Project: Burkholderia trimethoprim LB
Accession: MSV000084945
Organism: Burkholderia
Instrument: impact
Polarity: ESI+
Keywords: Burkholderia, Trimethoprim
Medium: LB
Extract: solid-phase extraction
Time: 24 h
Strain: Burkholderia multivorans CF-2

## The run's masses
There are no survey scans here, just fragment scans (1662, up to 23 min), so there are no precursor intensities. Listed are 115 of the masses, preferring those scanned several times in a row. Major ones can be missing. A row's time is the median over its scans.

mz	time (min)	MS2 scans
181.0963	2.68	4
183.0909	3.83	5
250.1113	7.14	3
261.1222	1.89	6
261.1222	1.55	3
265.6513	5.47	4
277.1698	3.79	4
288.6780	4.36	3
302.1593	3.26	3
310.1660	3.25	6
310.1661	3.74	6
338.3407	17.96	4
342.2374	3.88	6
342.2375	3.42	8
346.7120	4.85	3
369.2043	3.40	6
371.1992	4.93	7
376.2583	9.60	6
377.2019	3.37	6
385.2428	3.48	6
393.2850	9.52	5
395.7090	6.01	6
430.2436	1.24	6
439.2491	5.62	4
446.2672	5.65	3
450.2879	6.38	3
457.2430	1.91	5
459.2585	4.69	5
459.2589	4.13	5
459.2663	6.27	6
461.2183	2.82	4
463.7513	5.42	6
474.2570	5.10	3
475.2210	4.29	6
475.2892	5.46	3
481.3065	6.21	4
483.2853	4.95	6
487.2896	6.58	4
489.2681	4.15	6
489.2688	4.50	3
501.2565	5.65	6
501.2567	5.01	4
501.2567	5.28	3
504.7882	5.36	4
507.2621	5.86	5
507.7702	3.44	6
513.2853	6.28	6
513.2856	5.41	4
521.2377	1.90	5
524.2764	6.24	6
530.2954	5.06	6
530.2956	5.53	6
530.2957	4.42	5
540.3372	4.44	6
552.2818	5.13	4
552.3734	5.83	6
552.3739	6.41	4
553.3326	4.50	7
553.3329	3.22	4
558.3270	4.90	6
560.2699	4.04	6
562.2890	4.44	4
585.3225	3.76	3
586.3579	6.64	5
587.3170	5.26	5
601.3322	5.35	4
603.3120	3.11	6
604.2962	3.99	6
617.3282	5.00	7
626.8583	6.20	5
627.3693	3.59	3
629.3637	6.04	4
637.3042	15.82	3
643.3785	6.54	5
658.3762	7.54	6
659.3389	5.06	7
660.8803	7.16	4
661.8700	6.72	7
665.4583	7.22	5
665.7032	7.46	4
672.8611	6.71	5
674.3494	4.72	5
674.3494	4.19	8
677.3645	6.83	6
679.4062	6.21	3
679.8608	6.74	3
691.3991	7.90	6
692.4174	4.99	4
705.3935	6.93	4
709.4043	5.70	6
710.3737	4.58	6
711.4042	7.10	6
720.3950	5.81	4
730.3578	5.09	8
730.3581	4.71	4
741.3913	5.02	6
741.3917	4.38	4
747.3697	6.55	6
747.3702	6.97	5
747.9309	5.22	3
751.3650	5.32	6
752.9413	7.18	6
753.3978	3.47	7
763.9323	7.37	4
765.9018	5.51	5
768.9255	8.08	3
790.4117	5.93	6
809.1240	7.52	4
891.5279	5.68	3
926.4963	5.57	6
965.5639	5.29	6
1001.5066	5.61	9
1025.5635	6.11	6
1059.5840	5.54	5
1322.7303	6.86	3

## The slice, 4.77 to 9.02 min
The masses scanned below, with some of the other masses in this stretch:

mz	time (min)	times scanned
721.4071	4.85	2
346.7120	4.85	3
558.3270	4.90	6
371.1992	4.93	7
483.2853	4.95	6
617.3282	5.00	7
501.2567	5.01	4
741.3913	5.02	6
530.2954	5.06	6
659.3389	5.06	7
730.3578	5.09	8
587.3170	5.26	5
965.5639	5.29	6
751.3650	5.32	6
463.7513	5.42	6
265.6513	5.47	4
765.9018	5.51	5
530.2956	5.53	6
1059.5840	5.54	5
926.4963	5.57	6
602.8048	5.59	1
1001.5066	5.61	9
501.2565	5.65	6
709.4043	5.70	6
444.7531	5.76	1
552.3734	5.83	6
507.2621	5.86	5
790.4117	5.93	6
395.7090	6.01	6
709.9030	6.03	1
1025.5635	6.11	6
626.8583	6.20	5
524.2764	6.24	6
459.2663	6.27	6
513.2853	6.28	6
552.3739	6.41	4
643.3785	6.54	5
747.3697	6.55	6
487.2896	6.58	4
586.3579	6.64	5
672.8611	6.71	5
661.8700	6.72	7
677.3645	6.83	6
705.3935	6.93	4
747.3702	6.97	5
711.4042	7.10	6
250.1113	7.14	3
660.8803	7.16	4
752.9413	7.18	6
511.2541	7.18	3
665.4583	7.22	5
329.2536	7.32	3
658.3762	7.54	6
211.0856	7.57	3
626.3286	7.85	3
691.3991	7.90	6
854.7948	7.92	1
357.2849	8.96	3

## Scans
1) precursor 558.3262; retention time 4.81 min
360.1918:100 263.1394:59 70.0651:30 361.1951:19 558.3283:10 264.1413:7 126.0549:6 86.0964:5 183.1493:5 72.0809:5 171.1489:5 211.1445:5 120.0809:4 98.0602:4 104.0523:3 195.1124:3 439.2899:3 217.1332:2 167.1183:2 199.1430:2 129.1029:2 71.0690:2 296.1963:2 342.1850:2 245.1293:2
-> [M+H]+ of C29H43N5O6; probably CC(C)C(N)C(=O)NC(C(=O)N1CCCC1C(=O)N1CCCC1C(=O)NC(Cc1ccccc1)C(=O)O)C(C)C or a near isomer. Likely class: Polypeptides.
Fragment ions:
  m/z 558.3283 C29H44N5O6+ (precursor)
  m/z 360.1918 C19H26N3O4+
  m/z 263.1394 C14H19N2O3+
  m/z 171.1489 C9H19N2O+
  m/z 126.0549 C6H8NO2+
  m/z 86.0964 C5H12N+
  m/z 72.0809 C4H10N+
  m/z 70.0651 C4H8N+

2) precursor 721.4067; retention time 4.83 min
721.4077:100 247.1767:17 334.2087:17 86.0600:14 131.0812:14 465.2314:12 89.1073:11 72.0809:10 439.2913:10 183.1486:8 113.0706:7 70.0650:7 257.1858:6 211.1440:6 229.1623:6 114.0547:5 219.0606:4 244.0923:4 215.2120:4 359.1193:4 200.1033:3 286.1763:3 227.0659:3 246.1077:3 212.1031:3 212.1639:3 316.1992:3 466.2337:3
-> Fragments with one fitting formula: 131.0812 C5H11N2O2+, 114.0547 C5H8NO2+, 113.0706 C5H9N2O+, 89.1073 C4H13N2+, 86.0600 C4H8NO+, 72.0809 C4H10N+, 70.0650 C4H8N+. Commonly read as 70.0650 (proline immonium), though other structures fit. No formula scored well. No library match.

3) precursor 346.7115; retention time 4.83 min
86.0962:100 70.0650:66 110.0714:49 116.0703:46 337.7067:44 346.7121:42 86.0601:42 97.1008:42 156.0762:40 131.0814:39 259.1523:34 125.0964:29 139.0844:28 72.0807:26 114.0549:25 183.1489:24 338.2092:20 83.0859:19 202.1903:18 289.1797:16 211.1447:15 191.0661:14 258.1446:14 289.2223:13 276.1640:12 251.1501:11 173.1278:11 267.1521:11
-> Fragments with one fitting formula: 131.0814 C5H11N2O2+, 116.0703 C5H10NO2+, 114.0549 C5H8NO2+, 110.0714 C5H8N3+, 97.1008 C7H13+, 86.0962 C5H12N+, 86.0601 C4H8NO+, 72.0807 C4H10N+, 70.0650 C4H8N+. Commonly read as 110.0714 (histidine immonium), 86.0962 (leucine or isoleucine immonium), 70.0650 (proline immonium), though other structures fit. No formula scored well. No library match.

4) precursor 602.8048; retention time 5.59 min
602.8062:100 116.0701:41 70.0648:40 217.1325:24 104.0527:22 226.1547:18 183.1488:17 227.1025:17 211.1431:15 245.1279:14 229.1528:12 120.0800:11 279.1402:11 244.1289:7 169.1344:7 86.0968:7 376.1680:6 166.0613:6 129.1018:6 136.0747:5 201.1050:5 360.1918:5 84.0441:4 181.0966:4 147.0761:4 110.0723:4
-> Fragments with one fitting formula: 147.0761 C5H11N2O3+, 129.1018 C6H13N2O+, 116.0701 C5H10NO2+, 84.0441 C4H6NO+, 70.0648 C4H8N+. Commonly read as 70.0648 (proline immonium), though other structures fit. No formula scored well. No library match.

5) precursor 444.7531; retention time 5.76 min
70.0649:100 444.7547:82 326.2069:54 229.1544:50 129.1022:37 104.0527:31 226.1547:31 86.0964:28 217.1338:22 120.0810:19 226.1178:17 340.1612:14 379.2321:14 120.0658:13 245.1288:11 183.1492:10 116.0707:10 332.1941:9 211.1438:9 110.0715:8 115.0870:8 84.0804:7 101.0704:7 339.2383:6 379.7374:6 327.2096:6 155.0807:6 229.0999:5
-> Fragments with one fitting formula: 155.0807 C7H11N2O2+, 129.1022 C6H13N2O+, 116.0707 C5H10NO2+, 110.0715 C5H8N3+, 101.0704 C4H9N2O+, 86.0964 C5H12N+, 84.0804 C5H10N+, 70.0649 C4H8N+. Commonly read as 86.0964 (leucine or isoleucine immonium), 70.0649 (proline immonium), though other structures fit. No formula scored well. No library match.

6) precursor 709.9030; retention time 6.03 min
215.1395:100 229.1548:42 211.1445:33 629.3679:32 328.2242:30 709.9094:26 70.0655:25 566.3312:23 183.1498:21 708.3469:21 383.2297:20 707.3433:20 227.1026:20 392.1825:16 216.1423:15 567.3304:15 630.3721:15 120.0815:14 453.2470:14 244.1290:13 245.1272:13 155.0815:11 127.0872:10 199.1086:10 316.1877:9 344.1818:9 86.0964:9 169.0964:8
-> Fragments with one fitting formula: 169.0964 C8H13N2O2+, 155.0815 C7H11N2O2+, 86.0964 C5H12N+. No formula scored well. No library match.

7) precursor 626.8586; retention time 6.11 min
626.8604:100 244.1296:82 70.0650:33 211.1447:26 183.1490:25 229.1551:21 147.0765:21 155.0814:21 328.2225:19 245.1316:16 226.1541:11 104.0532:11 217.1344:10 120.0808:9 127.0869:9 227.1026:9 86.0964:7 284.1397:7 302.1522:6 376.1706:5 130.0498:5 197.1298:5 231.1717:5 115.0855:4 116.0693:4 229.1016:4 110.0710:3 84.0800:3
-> Fragments with one fitting formula: 155.0814 C7H11N2O2+, 147.0765 C5H11N2O3+, 130.0498 C5H8NO3+, 86.0964 C5H12N+, 70.0650 C4H8N+. Commonly read as 70.0650 (proline immonium), though other structures fit. No formula scored well. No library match.

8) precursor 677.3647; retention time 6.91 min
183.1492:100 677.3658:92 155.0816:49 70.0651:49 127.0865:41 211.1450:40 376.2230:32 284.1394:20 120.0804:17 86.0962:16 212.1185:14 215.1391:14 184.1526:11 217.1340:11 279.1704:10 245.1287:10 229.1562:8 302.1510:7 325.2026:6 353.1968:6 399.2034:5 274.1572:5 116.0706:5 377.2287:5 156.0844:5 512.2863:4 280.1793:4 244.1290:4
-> Likely formula C36H48N6O7 ([M+H]+, ion C36H49N6O7+).
Fragment ions:
  m/z 677.3658 C36H49N6O7+ (precursor)
  m/z 512.2863 C27H38N5O5+
  m/z 376.2230 C20H30N3O4+
  m/z 353.1968 C20H25N4O2+
  m/z 325.2026 C19H25N4O+
  m/z 284.1394 C16H18N3O2+
  m/z 280.1793 C18H22N3+
  m/z 279.1704 C15H23N2O3+
  m/z 245.1287 C14H17N2O2+
  m/z 244.1290 C10H18N3O4+
  m/z 217.1340 C13H17N2O+
  m/z 215.1391 C10H19N2O3+
  m/z 212.1185 C13H14N3+
  m/z 155.0816 C7H11N2O2+
  m/z 127.0865 C6H11N2O+
  m/z 116.0706 C5H10NO2+
  m/z 86.0962 C5H12N+
  m/z 70.0651 C4H8N+
Chance of each structure for C36H48N6O7 [M+H]+:
  CC(C)CC(NC(=O)C1CCCN1C(=O)C(Cc1ccccc1)NC(=O)C1CCCN1C(=O)CN)C(=O)NC(Cc1ccccc1)C(=O)O (in silico): 11%
  CCC(C)C(NC(=O)C1CCCN1C(=O)C(Cc1ccccc1)NC(=O)C1CCCN1C(=O)CN)C(=O)NC(Cc1ccccc1)C(=O)O (in silico): 5%
  none of these: 84%

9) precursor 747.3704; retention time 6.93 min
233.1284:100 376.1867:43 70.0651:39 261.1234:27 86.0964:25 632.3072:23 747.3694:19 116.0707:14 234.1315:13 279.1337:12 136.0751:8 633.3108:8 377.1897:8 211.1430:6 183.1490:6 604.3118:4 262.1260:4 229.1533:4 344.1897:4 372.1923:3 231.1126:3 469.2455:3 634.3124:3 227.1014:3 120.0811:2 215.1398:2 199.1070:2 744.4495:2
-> Likely formula C39H50N6O9 ([M+H]+, ion C39H51N6O9+). Likely class: Polypeptides.
Fragment ions:
  m/z 747.3694 C39H51N6O9+ (precursor)
  m/z 632.3072 C34H42N5O7+
  m/z 604.3118 C33H42N5O6+
  m/z 376.1867 C19H26N3O5+
  m/z 279.1337 C14H19N2O4+
  m/z 261.1234 C14H17N2O3+
  m/z 233.1284 C13H17N2O2+
  m/z 136.0751 C8H10NO+
  m/z 116.0707 C5H10NO2+
  m/z 86.0964 C5H12N+
  m/z 70.0651 C4H8N+
Chance of each structure for C39H50N6O9 [M+H]+:
  CC(C)CC(NC(=O)C(Cc1ccccc1)NC(=O)C1CCC(=O)N1)C(=O)N1CCCC1C(=O)NC(Cc1ccc(O)cc1)C(=O)N1CCCC1C(=O)O (in silico): 16%
  none of these: 84%

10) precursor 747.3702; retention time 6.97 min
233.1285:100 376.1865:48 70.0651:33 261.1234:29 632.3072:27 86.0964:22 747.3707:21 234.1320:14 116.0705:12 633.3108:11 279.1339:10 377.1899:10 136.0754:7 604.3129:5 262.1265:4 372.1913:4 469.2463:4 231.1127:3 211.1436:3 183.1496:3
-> Likely formula C39H50N6O9 ([M+H]+, ion C39H51N6O9+). Likely class: Polypeptides.
Fragment ions:
  m/z 747.3707 C39H51N6O9+ (precursor)
  m/z 632.3072 C34H42N5O7+
  m/z 604.3129 C33H42N5O6+
  m/z 376.1865 C19H26N3O5+
  m/z 261.1234 C14H17N2O3+
  m/z 233.1285 C13H17N2O2+
  m/z 136.0754 C8H10NO+
  m/z 116.0705 C5H10NO2+
  m/z 86.0964 C5H12N+
  m/z 70.0651 C4H8N+
Chance of each structure for C39H50N6O9 [M+H]+:
  CC(C)CC(NC(=O)C(Cc1ccccc1)NC(=O)C1CCC(=O)N1)C(=O)N1CCCC1C(=O)NC(Cc1ccc(O)cc1)C(=O)N1CCCC1C(=O)O (in silico): 16%
  none of these: 84%

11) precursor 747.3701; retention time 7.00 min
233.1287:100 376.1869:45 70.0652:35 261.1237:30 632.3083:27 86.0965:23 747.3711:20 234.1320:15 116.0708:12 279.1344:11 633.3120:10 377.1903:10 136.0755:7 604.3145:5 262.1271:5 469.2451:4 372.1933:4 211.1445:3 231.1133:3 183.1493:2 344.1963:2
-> Likely formula C39H50N6O9 ([M+H]+, ion C39H51N6O9+). Likely class: Polypeptides.
Fragment ions:
  m/z 747.3711 C39H51N6O9+ (precursor)
  m/z 376.1869 C19H26N3O5+
  m/z 261.1237 C14H17N2O3+
  m/z 233.1287 C13H17N2O2+
  m/z 136.0755 C8H10NO+
  m/z 116.0708 C5H10NO2+
  m/z 86.0965 C5H12N+
  m/z 70.0652 C4H8N+
Chance of each structure for C39H50N6O9 [M+H]+:
  CC(C)CC(NC(=O)C(Cc1ccccc1)NC(=O)C1CCC(=O)N1)C(=O)N1CCCC1C(=O)NC(Cc1ccc(O)cc1)C(=O)N1CCCC1C(=O)O (in silico): 16%
  none of these: 84%

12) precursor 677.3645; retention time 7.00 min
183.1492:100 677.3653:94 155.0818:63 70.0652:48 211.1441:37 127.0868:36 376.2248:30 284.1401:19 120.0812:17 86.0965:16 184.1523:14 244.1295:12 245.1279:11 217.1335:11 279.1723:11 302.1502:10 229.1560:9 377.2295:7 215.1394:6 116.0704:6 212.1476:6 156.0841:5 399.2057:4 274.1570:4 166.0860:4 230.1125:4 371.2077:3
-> Likely formula C36H48N6O7 ([M+H]+, ion C36H49N6O7+). Likely class: Polypeptides.
Fragment ions:
  m/z 677.3653 C36H49N6O7+ (precursor)
  m/z 399.2057 C26H27N2O2+
  m/z 302.1502 C16H20N3O3+
  m/z 284.1401 C18H20O3+•
  m/z 279.1723 C18H21N3+•
  m/z 245.1279 C14H17N2O2+
  m/z 244.1295 C10H18N3O4+
  m/z 217.1335 C13H17N2O+
  m/z 215.1394 C10H19N2O3+
  m/z 166.0860 C9H12NO2+
  m/z 155.0818 C7H11N2O2+
  m/z 127.0868 C6H11N2O+
  m/z 116.0704 C5H10NO2+
  m/z 86.0965 C5H12N+
  m/z 70.0652 C4H8N+
Chance of each structure for C36H48N6O7 [M+H]+:
  CC(C)CC(NC(=O)C1CCCN1C(=O)C(Cc1ccccc1)NC(=O)C1CCCN1C(=O)CN)C(=O)NC(Cc1ccccc1)C(=O)O (in silico): 11%
  CCC(C)C(NC(=O)C1CCCN1C(=O)C(Cc1ccccc1)NC(=O)C1CCCN1C(=O)CN)C(=O)NC(Cc1ccccc1)C(=O)O (in silico): 5%
  none of these: 84%

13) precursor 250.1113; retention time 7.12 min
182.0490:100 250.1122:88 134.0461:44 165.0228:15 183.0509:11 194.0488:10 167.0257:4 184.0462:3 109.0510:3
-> Likely formula C11H15N5S ([M+H]+, ion C11H16N5S+). Likely class: Imidazopyrimidines.
Fragment ions:
  m/z 250.1122 C11H16N5S+ (precursor)
  m/z 194.0488 C7H8N5S+ loss of C4H8
  m/z 182.0490 C6H8N5S+ loss of C5H8
  m/z 165.0228 C6H5N4S+ loss of C5H11N
  m/z 134.0461 C5H4N5+
Chance of each structure for C11H15N5S [M+H]+:
  N-(3-methylbut-2-enyl)-2-methylsulfanyl-7H-purin-6-amine, CSc1nc(NCC=C(C)C)c2[nH]cnc2n1: 34%
  none of these: 66%

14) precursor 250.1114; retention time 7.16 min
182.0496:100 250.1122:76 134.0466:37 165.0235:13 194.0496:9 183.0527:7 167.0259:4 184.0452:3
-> Likely formula C11H15N5S ([M+H]+, ion C11H16N5S+). Likely class: Imidazopyrimidines.
Fragment ions:
  m/z 250.1122 C11H16N5S+ (precursor)
  m/z 194.0496 C7H8N5S+ loss of C4H8
  m/z 182.0496 C6H8N5S+ loss of C5H8
  m/z 165.0235 C6H5N4S+ loss of C5H11N
  m/z 134.0466 C5H4N5+
Chance of each structure for C11H15N5S [M+H]+:
  N-(3-methylbut-2-enyl)-2-methylsulfanyl-7H-purin-6-amine, CSc1nc(NCC=C(C)C)c2[nH]cnc2n1: 34%
  none of these: 66%

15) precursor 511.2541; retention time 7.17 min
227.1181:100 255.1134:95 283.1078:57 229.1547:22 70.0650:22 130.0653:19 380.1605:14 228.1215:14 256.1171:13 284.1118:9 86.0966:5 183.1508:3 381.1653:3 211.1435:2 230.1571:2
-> Likely formula C27H34N4O6 ([M+H]+, ion C27H35N4O6+).
Fragment ions:
  m/z 380.1605 C21H22N3O4+
  m/z 283.1078 C16H15N2O3+
  m/z 227.1181 C14H15N2O+
  m/z 130.0653 C9H8N+
  m/z 86.0966 C5H12N+
  m/z 70.0650 C4H8N+

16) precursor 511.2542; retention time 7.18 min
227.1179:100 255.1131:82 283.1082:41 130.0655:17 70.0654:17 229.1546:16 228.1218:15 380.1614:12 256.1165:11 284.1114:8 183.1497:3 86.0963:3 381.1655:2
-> Likely formula C27H34N4O6 ([M+H]+, ion C27H35N4O6+).
Fragment ions:
  m/z 283.1082 C16H15N2O3+
  m/z 255.1131 C15H15N2O2+
  m/z 227.1179 C14H15N2O+
  m/z 130.0655 C9H8N+
  m/z 70.0654 C4H8N+

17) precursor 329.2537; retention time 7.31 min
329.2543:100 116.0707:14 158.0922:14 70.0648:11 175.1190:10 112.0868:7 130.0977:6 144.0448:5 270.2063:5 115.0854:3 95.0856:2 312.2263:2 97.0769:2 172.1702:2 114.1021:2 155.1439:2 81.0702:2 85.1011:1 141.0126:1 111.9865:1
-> Neutral formula C16H32N4O3 ([M+H]+); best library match C10:0 N-Acyl Arginine, SMILES CCCCCCCCCC(=O)NC(CCCN=C(N)N)C(=O)O. Regioisomers cannot be ruled out by MS2.
Fragment ions:
  m/z 329.2543 C16H33N4O3+ (precursor)
  m/z 270.2063 C15H28NO3+ from *CCCC(NC(=O)CCCCCCCCC)C(=O)O
  m/z 175.1190 C6H15N4O2+ from *NC(CCCN=C(N)N)C(=O)O
  m/z 172.1702 C10H22NO+ from *NC(=O)CCCCCCCCC
  m/z 158.0922 C6H12N3O2+ from *C(CCCN=C(N)N)C(=O)O
  m/z 130.0977 C5H12N3O+
  m/z 116.0707 C5H10NO2+
  m/z 115.0854 C5H11N2O+
  m/z 114.1021 C5H12N3+
  m/z 112.0868 C5H10N3+
  m/z 95.0856 C7H11+
  m/z 85.1011 C6H13+ from *CCCCCC
  m/z 81.0702 C6H9+
  m/z 70.0648 C4H8N+

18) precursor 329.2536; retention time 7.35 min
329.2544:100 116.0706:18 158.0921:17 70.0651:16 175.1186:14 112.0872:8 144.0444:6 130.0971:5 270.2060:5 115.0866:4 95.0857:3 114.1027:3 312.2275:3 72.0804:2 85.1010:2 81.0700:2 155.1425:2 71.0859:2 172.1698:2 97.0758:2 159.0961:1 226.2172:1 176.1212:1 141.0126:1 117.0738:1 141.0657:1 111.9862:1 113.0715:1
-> Level 2: C10:0 N-Acyl Arginine | C16H32N4O3 | [M+H]+ | CCCCCCCCCC(=O)NC(CCCN=C(N)N)C(=O)O A positional isomer or stereoisomer could give the same spectrum.
Fragment ions:
  m/z 329.2544 C16H33N4O3+ (precursor)
  m/z 312.2275 C16H30N3O3+ loss of NH3
  m/z 270.2060 C15H28NO3+ from *CCCC(NC(=O)CCCCCCCCC)C(=O)O
  m/z 175.1186 C6H15N4O2+ from *NC(CCCN=C(N)N)C(=O)O
  m/z 172.1698 C10H22NO+ from *NC(=O)CCCCCCCCC
  m/z 158.0921 C6H12N3O2+ from *C(CCCN=C(N)N)C(=O)O
  m/z 155.1425 C10H19O+ from *C(=O)CCCCCCCCC
  m/z 141.0657 C6H9N2O2+
  m/z 130.0971 C5H12N3O+
  m/z 116.0706 C5H10NO2+
  m/z 115.0866 C5H11N2O+
  m/z 114.1027 C5H12N3+
  m/z 113.0715 C5H9N2O+
  m/z 112.0872 C5H10N3+
  m/z 97.0758 C5H9N2+
  m/z 95.0857 C7H11+
  m/z 85.1010 C6H13+ from *CCCCCC
  m/z 81.0700 C6H9+
  m/z 72.0804 C4H10N+
  m/z 71.0859 C5H11+ from *CCCCC
  m/z 70.0651 C4H8N+

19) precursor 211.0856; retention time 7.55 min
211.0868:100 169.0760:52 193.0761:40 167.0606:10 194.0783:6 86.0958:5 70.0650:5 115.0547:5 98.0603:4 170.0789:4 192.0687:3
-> [M+H]+ of C13H10N2O: 1-acetyl beta carboline, CC(=O)c1nccc2c1[nH]c1ccccc12. Likely class: Harmala alkaloids.
Fragment ions:
  m/z 211.0868 C13H11N2O+ (precursor)
  m/z 193.0761 C13H9N2+ loss of H2O
  m/z 169.0760 C11H9N2+ loss of C2H2O
  m/z 167.0606 C11H7N2+ loss of C2H4O
  m/z 115.0547 C9H7+ loss of C4H4N2O
Chance of each structure for C13H10N2O [M+H]+:
  1-acetyl beta carboline, CC(=O)c1nccc2c1[nH]c1ccccc12: 94%
  none of these: 6%

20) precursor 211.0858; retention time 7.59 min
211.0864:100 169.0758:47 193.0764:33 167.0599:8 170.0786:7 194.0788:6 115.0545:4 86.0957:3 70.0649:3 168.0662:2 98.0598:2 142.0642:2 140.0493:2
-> [M+H]+ of C13H10N2O: 1-acetyl beta carboline, CC(=O)c1nccc2c1[nH]c1ccccc12. Likely class: Harmala alkaloids.
Fragment ions:
  m/z 211.0864 C13H11N2O+ (precursor)
  m/z 193.0764 C13H9N2+ loss of H2O
  m/z 169.0758 C11H9N2+ loss of C2H2O
  m/z 167.0599 C11H7N2+ loss of C2H4O
  m/z 115.0545 C9H7+ loss of C4H4N2O
Chance of each structure for C13H10N2O [M+H]+:
  1-acetyl beta carboline, CC(=O)c1nccc2c1[nH]c1ccccc12: 94%
  none of these: 6%

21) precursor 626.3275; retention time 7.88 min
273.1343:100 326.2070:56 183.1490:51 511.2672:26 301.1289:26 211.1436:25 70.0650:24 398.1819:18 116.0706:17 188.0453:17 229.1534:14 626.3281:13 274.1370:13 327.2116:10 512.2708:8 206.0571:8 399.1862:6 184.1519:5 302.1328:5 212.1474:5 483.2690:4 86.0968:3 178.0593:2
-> Likely formula C31H43N7O7 ([M+H]+, ion C31H44N7O7+). Likely class: Carboxylic acids and derivatives.
Fragment ions:
  m/z 626.3281 C31H44N7O7+ (precursor)
  m/z 398.1819 C20H24N5O4+
  m/z 326.2070 C16H28N3O4+
  m/z 301.1289 C15H17N4O3+
  m/z 273.1343 C14H17N4O2+
  m/z 188.0453 C9H6N3O2+
  m/z 116.0706 C5H10NO2+
  m/z 70.0650 C4H8N+

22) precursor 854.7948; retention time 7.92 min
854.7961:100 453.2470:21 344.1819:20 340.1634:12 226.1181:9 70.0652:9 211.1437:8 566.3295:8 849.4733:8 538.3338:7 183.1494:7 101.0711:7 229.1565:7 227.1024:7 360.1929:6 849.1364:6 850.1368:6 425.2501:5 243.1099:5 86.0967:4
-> Fragments with one fitting formula: 101.0711 C4H9N2O+, 86.0967 C5H12N+, 70.0652 C4H8N+. Commonly read as 86.0967 (leucine or isoleucine immonium), 70.0652 (proline immonium), though other structures fit. No formula scored well. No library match.

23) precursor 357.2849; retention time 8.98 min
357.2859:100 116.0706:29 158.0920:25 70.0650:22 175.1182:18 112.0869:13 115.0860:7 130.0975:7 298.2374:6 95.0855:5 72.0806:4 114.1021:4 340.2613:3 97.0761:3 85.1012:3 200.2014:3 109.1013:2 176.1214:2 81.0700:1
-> [M+H]+, C18H36N4O3, CCCCCCCCCCCC(=O)NC(CCCN=C(N)N)C(=O)O, Arg-C12:0 [level 2] Branching and double-bond position are not determined by this spectrum.
Fragment ions:
  m/z 357.2859 C18H37N4O3+ (precursor)
  m/z 298.2374 C17H32NO3+ loss of CH5N3
  m/z 200.2014 C12H26NO+
  m/z 175.1182 C6H15N4O2+
  m/z 158.0920 C6H12N3O2+
  m/z 130.0975 C5H12N3O+
  m/z 116.0706 C5H10NO2+
  m/z 115.0860 C5H11N2O+
  m/z 114.1021 C5H12N3+
  m/z 112.0869 C5H10N3+
  m/z 109.1013 C8H13+
  m/z 97.0761 C5H9N2+
  m/z 95.0855 C7H11+
  m/z 85.1012 C6H13+
  m/z 81.0700 C6H9+
  m/z 72.0806 C4H10N+
  m/z 70.0650 C4H8N+

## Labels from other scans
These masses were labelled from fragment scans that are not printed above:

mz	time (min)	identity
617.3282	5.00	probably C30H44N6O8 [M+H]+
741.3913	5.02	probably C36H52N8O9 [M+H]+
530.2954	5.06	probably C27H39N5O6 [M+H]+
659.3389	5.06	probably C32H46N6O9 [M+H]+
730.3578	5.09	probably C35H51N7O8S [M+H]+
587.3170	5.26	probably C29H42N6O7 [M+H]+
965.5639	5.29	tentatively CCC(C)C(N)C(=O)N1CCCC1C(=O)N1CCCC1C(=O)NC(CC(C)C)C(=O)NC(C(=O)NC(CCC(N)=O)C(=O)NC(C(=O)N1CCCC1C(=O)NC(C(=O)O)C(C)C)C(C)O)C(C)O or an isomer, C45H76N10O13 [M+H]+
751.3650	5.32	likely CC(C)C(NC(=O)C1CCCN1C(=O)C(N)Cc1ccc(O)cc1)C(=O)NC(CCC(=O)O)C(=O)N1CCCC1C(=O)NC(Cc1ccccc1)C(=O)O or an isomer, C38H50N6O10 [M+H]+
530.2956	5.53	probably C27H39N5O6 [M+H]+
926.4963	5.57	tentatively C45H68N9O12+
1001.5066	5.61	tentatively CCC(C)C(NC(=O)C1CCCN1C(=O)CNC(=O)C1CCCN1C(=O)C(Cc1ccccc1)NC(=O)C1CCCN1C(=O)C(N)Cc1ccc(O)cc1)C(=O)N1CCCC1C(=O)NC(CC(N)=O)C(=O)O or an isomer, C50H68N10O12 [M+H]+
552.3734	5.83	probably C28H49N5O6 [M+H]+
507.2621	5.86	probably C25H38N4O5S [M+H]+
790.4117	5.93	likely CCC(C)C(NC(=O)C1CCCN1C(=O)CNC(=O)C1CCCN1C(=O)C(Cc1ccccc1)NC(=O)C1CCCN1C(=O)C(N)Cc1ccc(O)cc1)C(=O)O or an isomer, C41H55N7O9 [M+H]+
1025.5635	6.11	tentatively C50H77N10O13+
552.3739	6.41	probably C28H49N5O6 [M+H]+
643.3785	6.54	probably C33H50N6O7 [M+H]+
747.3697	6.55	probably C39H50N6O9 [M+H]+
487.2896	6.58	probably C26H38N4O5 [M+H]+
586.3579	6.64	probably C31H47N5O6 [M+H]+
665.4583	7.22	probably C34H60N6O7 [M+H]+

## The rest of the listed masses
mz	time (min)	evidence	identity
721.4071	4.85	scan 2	no label
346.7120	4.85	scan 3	no label
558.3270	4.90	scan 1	likely CC(C)C(N)C(=O)NC(C(=O)N1CCCC1C(=O)N1CCCC1C(=O)NC(Cc1ccccc1)C(=O)O)C(C)C or an isomer, C29H43N5O6 [M+H]+
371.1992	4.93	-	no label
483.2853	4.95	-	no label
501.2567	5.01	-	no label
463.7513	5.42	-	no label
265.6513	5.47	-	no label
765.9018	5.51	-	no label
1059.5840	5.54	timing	probably [2M+H]+ of the molecule that gives 530.2956 (C27H39N5O6)
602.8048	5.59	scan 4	no label
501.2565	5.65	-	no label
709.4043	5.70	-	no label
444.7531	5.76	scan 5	no label
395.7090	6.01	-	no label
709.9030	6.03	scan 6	no label
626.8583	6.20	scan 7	no label
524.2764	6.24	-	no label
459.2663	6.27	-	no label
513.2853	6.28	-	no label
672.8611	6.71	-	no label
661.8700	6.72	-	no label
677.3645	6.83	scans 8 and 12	probably C36H48N6O7 [M+H]+
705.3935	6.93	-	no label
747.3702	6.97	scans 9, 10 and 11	probably C39H50N6O9 [M+H]+
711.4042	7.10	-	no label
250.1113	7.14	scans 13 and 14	probably C11H15N5S [M+H]+
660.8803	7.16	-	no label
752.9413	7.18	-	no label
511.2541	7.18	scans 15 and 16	probably C27H34N4O6 [M+H]+
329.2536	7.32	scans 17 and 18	putatively C10:0 N-Acyl Arginine, C16H32N4O3 [M+H]+
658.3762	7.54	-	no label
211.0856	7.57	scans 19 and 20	1-acetyl beta carboline, C13H10N2O [M+H]+
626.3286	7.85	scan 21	probably C31H43N7O7 [M+H]+
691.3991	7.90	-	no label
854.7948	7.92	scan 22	no label
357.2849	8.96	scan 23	putatively Arg-C12:0 or an isomer, C18H36N4O3 [M+H]+

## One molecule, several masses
- At 5.53 min, 2 masses probably come from one molecule, C27H39N5O6: 530.2956 [M+H]+ and 1059.5840 [2M+H]+.